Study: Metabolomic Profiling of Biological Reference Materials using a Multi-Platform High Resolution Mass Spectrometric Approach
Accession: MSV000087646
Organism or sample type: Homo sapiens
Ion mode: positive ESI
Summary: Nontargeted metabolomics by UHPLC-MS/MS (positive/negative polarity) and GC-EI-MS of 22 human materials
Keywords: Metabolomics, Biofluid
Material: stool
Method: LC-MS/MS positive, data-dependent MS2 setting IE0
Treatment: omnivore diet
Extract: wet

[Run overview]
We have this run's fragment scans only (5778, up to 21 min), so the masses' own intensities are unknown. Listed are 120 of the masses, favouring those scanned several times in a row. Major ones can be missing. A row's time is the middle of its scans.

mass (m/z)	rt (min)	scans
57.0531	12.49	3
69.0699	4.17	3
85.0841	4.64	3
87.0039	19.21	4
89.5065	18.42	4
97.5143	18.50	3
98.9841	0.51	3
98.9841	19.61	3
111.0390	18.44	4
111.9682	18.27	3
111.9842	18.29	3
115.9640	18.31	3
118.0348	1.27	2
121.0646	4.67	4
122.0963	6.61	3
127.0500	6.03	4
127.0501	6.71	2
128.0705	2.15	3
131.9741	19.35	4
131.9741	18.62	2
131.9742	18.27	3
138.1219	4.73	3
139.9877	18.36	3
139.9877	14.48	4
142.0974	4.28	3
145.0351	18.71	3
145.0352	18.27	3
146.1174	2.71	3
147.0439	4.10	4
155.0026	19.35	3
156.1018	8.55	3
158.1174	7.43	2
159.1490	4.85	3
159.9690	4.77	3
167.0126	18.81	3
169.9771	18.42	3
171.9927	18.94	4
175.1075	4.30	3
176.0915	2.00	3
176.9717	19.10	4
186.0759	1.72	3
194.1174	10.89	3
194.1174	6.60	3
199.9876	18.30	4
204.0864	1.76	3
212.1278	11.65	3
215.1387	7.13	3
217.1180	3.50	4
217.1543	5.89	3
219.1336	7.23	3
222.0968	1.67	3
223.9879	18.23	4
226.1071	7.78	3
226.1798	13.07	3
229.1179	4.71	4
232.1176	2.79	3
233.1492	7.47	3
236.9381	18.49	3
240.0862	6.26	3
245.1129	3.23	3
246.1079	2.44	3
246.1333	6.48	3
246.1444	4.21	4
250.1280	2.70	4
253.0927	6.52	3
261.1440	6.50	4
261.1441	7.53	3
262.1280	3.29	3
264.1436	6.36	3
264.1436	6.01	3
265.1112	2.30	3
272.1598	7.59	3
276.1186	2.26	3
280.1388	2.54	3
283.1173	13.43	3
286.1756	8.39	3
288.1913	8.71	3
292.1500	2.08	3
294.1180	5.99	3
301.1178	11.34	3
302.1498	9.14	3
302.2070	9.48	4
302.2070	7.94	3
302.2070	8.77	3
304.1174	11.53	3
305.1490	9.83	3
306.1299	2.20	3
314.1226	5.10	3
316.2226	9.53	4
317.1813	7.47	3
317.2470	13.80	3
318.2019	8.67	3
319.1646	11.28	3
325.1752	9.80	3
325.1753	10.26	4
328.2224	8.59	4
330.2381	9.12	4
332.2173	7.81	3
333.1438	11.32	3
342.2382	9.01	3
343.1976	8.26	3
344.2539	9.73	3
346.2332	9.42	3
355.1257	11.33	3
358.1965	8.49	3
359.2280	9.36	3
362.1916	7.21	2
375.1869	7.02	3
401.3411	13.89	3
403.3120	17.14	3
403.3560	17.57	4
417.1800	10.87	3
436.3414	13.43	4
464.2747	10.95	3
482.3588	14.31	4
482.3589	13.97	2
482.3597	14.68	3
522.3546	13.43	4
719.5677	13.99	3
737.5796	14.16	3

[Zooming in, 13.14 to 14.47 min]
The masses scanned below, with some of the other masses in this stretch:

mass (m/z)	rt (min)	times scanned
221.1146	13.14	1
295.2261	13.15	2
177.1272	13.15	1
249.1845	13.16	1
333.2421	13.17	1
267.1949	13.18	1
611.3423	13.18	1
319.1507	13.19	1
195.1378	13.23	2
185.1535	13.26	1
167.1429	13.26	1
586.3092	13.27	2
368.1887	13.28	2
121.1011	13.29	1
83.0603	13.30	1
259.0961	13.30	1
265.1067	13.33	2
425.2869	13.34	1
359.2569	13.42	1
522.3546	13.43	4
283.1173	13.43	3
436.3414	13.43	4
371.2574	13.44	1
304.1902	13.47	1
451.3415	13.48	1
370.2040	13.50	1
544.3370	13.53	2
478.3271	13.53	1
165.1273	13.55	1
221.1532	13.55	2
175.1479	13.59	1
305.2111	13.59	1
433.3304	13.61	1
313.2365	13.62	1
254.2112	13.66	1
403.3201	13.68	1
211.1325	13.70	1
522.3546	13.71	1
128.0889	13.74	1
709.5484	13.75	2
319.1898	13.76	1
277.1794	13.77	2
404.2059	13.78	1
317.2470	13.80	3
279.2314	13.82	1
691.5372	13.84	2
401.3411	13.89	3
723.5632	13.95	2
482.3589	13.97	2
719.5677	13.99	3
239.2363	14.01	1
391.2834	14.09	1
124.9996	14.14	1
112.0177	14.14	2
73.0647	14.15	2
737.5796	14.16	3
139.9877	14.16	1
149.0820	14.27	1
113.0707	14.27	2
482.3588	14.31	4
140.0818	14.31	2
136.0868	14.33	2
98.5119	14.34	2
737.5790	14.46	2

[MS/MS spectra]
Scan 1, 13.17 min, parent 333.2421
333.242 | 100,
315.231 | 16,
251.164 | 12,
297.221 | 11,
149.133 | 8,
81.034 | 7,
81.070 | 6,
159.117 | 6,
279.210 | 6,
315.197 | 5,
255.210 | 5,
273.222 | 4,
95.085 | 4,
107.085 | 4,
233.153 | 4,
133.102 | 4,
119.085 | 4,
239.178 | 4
Fragment formulas: 315.231 C21H31O2+, 297.221 C21H29O+, 251.164 C15H23O3+, 149.133 C11H17+, 81.070 C6H9+, 81.034 C5H5O+. Ion formula C21H33O3+; adduct and structure open. Class: Steroids and steroid derivatives.

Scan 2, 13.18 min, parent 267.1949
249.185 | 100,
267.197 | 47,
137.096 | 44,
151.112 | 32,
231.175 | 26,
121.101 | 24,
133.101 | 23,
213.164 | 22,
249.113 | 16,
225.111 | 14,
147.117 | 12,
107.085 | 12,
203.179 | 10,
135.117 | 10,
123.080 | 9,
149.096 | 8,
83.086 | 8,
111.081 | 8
Assigned ions: 249.185 C16H25O2+, 137.096 C9H13O+. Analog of FA 18:2;O; mass difference -30.0470, -C2H6. So [M+H]+ of C16H26O3. Treat the relationship as a lead only.

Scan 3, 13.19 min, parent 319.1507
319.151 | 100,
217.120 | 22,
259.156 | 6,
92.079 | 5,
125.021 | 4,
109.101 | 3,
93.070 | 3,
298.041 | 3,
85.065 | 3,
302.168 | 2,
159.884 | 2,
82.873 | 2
Fragments: 217.120 C12H18NaO2+, 125.021 C4H6NaO3+. Ion formula probably C16H24NaO5+.
Structure candidates for C16H24O5 [M+Na]+, most likely first: Talaperoxide A, CC(=O)OC1CCC23CC1OOC2(C)C(=O)CCC3(C)C: 0.13; other: 0.87

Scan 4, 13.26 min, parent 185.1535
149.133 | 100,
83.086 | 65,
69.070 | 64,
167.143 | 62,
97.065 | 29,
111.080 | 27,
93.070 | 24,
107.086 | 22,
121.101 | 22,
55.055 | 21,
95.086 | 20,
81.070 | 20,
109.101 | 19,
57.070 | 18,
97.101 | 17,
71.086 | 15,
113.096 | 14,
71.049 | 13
Neutral losses: H2O to 167.143, 2 H2O to 149.133. Fragment formulas: 167.143 C11H19O+, 149.133 C11H17+, 111.080 C7H11O+, 97.065 C6H9O+, 83.086 C6H11+, 69.070 C5H9+. [M+H]+ of C11H20O2; probably delta-Undecalactone, CCCCCCC1CCCC(=O)O1 or a near isomer. Class: Lactones.
Structure candidates, most likely first: delta-Undecalactone, CCCCCCC1CCCC(=O)O1 as [M+H]+: 0.23; 3S-hydroxy-undecanoic acid, CCCCCCCCC(O)CC(=O)O as [M+H-H2O]+: 0.05; gamma-Undecalactone, CCCCCCCC1CCC(=O)O1 as [M+H]+: 0.05; CCCCCCC1(C)CCC(=O)O1 as [M+H]+: 0.04; other: 0.63

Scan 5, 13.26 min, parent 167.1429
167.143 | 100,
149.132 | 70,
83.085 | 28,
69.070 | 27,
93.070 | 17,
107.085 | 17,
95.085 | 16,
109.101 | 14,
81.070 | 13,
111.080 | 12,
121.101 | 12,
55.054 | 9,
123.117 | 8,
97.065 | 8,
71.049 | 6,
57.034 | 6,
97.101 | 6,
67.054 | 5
Elutes with scan 4, and together they fit one molecule, C11H20O2, as [M+H]+ there and [M+H-H2O]+ here. So this ion is probably C11H19O+.

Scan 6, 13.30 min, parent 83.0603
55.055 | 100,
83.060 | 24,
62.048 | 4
Ion formula C4H7N2+; adduct and structure open. This scan alone may not settle the call.

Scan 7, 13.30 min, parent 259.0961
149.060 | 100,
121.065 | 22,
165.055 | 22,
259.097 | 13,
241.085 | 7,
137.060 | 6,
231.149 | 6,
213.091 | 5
Fragment formulas: 241.085 C15H13O3+, 165.055 C9H9O3+, 149.060 C9H9O2+, 121.065 C8H9O+. Ion formula C15H15O4+; adduct and structure open. Class: Stilbenes.

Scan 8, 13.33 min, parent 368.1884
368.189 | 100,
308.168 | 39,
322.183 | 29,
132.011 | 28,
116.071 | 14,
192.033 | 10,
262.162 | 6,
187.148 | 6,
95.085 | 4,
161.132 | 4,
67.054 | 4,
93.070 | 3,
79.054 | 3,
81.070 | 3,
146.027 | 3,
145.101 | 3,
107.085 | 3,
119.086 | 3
Peaks explained: 322.183 C18H28NO2S+, 308.168 C17H26NO2S+. C19H30NO4S+; most likely C19H29NO4S as [M+H]+. No structure assigned.

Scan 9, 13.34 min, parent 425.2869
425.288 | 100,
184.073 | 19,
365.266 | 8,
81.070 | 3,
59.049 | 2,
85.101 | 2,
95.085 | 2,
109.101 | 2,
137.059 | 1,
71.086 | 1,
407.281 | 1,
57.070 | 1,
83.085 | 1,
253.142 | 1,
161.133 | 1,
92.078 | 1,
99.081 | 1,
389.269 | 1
Neutral losses: C2H4O2 to 365.266. By mass alone: 109.101 C8H13+, 95.085 C7H11+, 85.101 C6H13+, 81.070 C6H9+, 59.049 C3H7O+. Formula candidates: C22H42NaO6+ 0.11. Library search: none.

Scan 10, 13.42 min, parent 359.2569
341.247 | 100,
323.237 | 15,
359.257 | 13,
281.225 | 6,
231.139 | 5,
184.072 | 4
Assigned ions: 341.247 C23H33O2+, 323.237 C23H31O+. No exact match. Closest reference: 12-Ketolithocholic acid, CC(CCC(=O)O)C1CCC2C3CCC4CC(O)CCC4(C)C3CC(=O)C12C ([M+H-H2O]+ 373.2737), shifted by -14.0157 (-CH2). Ion formula C23H35O3+. The link is tentative.

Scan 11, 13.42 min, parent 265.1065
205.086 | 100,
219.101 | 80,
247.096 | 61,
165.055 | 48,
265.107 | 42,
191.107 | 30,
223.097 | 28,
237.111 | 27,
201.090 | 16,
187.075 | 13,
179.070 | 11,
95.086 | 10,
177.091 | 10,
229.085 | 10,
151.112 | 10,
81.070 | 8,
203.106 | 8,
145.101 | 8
Fragments: 247.096 C14H15O4+, 219.101 C13H15O3+, 205.086 C12H13O3+, 165.055 C9H9O3+. Ion formula C14H17O5+; adduct and structure open.

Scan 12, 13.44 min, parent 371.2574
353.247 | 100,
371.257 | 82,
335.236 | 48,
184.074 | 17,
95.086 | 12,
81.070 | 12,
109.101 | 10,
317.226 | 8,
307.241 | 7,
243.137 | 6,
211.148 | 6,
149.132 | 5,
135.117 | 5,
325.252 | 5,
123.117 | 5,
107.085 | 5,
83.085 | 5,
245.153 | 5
Fragments: 353.247 C24H33O2+, 335.236 C24H31O+. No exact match. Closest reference: Deoxycholic acid, CC(CCC(=O)O)C1CCC2C3CCC4CC(O)CCC4(C)C3CC(O)C12C ([M+H-H2O]+ 375.2894), shifted by -4.0313 (-H4). Ion formula C24H35O3+. Treat the relationship as a lead only.

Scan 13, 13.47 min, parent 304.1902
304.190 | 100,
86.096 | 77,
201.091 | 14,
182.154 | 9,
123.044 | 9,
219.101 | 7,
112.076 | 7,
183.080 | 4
Fragment formulas: 219.101 C13H15O3+, 201.091 C13H13O2+, 182.154 C11H20NO+, 123.044 C7H7O2+, 112.076 C6H10NO+, 86.096 C5H12N+. Ion formula C18H26NO3+; adduct and structure open.

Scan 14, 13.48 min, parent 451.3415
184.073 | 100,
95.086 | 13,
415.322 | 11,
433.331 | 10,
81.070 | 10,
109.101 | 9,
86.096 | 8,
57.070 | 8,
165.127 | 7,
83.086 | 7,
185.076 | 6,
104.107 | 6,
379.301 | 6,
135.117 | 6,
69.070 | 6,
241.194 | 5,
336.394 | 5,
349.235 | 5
Neutral losses: H2O to 433.331, 2 H2O to 415.322. By mass alone: 109.101 C8H13+, 95.086 C7H11+, 86.096 C5H12N+, 81.070 C6H9+, 57.070 C4H9+. No formula scored well. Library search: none.

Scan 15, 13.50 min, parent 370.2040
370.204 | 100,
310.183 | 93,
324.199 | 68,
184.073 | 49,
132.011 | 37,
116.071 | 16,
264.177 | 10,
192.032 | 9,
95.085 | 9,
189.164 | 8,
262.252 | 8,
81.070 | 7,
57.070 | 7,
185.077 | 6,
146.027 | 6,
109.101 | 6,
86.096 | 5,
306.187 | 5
Peaks explained: 324.199 C18H30NO2S+, 310.183 C17H28NO2S+, 264.177 C16H26NS+, 192.032 C6H10NO4S+, 132.011 C4H6NO2S+, 116.071 C5H10NO2+. C19H32NO4S+ fits the precursor's mass; [M+H]+ of C19H31NO4S. Structure not assigned.

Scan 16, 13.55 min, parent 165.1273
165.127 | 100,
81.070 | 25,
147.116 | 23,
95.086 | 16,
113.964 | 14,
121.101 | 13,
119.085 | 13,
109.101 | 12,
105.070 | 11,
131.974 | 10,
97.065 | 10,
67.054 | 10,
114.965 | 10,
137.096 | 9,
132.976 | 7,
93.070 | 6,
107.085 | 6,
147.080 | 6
Neutral losses: H2O to 147.116, C2H4 to 137.096, C2H6O to 119.085, C5H8 to 97.065. Peaks explained: 147.116 C11H15+, 81.070 C6H9+. C11H17O+; most likely C11H16O as [M+H]+. No structure assigned. Class: Organooxygen compounds.
Structure candidates for C11H16O [M+H]+, most likely first: bicyclo[5.3.1]undec-7-en-2-one, O=C1CCCCC2=CCCC1C2: 0.10; other: 0.90

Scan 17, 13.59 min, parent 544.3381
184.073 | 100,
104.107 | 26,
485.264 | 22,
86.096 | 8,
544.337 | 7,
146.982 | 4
Ion formula C26H52NNaO7P+; adduct and structure open. Class: Glycerophospholipids. Another ion of the same compound would help confirm this.

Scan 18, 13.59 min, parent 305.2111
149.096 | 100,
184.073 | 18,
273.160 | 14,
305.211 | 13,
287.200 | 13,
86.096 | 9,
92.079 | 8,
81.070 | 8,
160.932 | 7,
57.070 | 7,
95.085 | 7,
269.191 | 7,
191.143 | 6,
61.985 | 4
Assigned ions: 287.200 C19H27O2+, 149.096 C10H13O+. Ion formula C19H29O3+; adduct and structure open.

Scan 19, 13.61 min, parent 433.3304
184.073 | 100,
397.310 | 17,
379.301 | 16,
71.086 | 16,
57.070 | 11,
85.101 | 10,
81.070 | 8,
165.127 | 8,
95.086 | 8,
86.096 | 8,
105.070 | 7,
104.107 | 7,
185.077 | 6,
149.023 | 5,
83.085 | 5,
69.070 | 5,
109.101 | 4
Assigned ions: 397.310 C27H41O2+, 71.086 C5H11+. The ion is best explained as C27H45O4+.

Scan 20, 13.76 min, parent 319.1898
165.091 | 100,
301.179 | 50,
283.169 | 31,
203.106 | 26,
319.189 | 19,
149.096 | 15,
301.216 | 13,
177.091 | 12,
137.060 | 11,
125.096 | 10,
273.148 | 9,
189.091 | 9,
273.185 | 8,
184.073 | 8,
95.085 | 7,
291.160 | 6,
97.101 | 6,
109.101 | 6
Ion formula C19H27O4+; adduct and structure open.

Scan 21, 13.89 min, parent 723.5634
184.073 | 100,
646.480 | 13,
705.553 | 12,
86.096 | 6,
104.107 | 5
Assigned ions: 705.553 C38H78N2O7P+, 646.480 C35H69NO7P+, 184.073 C5H15NO4P+, 86.096 C5H12N+. Ion formula probably C38H80N2O8P+.

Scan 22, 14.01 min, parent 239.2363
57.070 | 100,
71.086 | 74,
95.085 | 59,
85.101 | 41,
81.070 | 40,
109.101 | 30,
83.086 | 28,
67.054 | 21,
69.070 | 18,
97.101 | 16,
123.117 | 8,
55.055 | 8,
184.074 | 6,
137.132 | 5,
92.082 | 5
Fragment formulas: 71.086 C5H11+, 57.070 C4H9+. Ion formula C16H31O+; adduct and structure open. Class: Fatty Acyls.

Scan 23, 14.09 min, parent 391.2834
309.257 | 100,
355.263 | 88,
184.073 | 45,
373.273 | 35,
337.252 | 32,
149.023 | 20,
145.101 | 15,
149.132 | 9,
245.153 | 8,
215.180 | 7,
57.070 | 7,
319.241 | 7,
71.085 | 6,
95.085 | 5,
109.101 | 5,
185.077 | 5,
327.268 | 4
Neutral losses: H2O (water) to 373.273, H4O2 (two waters) to 355.263. [M+H]+ of 12-Ketolithocholic acid (C24H38O4); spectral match. CC(CCC(=O)O)C1CCC2C3CCC4CC(O)CCC4(C)C3CC(=O)C12C. Compound class: Steroids and steroid derivatives.

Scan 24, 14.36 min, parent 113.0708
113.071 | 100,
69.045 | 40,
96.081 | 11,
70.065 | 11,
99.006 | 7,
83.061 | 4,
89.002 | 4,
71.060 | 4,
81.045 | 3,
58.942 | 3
Neutral losses: CH2O to 83.061, HNCO to 70.065. Assigned ions: 70.065 C4H8N+, 69.045 C3H5N2+. C5H9N2O+; most likely C5H8N2O as [M+H]+. No structure assigned.
Structure candidates for C5H8N2O [M+H]+, most likely first: OCCn1ccnc1: 0.45; other: 0.55

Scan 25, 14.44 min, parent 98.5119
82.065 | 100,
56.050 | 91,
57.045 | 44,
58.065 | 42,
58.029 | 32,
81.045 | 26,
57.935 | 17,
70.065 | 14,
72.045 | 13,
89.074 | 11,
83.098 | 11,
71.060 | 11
No formula scored well. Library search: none.

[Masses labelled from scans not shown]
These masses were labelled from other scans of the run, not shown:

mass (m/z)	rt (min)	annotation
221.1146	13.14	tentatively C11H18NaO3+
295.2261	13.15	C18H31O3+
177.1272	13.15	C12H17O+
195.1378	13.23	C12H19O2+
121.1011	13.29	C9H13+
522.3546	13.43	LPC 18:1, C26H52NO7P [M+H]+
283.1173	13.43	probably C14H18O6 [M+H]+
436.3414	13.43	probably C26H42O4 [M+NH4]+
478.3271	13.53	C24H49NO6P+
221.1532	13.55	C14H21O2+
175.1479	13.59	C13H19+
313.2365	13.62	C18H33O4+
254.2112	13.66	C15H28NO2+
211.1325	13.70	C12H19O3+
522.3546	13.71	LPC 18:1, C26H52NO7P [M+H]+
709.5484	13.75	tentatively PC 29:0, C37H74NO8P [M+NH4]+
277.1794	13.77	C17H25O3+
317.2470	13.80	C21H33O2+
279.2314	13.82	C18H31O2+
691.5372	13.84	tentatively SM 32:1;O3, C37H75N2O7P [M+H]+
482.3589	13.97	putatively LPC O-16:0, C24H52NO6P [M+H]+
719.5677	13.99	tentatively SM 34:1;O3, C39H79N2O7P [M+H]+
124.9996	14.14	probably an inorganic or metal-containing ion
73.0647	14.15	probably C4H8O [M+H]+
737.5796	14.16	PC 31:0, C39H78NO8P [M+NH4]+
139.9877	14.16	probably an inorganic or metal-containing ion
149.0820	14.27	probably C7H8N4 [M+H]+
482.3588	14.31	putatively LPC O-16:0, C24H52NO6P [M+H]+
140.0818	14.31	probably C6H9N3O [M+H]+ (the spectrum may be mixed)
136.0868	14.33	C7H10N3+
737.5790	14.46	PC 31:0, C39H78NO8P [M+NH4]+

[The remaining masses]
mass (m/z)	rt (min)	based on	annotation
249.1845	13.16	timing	probably [M+H-H2O]+ of the molecule that gives 267.1949 (C16H26O3)
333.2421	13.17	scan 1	C21H33O3+
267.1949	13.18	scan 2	probably C16H26O3 [M+H]+
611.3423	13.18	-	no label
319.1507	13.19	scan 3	tentatively C16H24NaO5+
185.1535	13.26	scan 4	likely delta-Undecalactone or an isomer, C11H20O2 [M+H]+
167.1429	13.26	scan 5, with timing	probably [M+H-H2O]+ of the molecule that gives 185.1535 (likely delta-Undecalactone or an isomer)
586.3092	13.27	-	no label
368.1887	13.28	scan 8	probably C19H29NO4S [M+H]+
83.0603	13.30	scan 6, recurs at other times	probably C4H7N2+ (perhaps background, or a peak's tail)
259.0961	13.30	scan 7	C15H15O4+
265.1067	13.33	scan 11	C14H17O5+
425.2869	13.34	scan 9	no label
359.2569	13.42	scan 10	C23H35O3+
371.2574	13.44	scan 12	C24H35O3+
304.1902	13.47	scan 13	C18H26NO3+
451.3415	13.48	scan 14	no label
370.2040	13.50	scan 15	probably C19H31NO4S [M+H]+
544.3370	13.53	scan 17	probably C26H52NNaO7P+
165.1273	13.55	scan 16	probably C11H16O [M+H]+
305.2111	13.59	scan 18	C19H29O3+
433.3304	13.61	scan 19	C27H45O4+
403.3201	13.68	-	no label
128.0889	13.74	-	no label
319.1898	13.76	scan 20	C19H27O4+
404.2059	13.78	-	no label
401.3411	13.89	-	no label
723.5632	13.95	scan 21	tentatively C38H80N2O8P+
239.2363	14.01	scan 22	C16H31O+
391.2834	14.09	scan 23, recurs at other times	putatively 12-Ketolithocholic acid, C24H38O4 [M+H]+ (perhaps background, or a peak's tail)
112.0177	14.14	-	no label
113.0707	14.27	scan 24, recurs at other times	probably C5H8N2O [M+H]+ (perhaps background, or a peak's tail)
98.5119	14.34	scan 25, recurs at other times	no label (perhaps background, or a peak's tail)

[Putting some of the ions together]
- At 13.18 min, 2 masses probably come from one molecule, C16H26O3: 267.1949 [M+H]+ and 249.1845 [M+H-H2O]+.
- At 13.26 min, 2 masses probably come from one molecule, likely delta-Undecalactone or an isomer (C11H20O2): 185.1535 [M+H]+ and 167.1429 [M+H-H2O]+.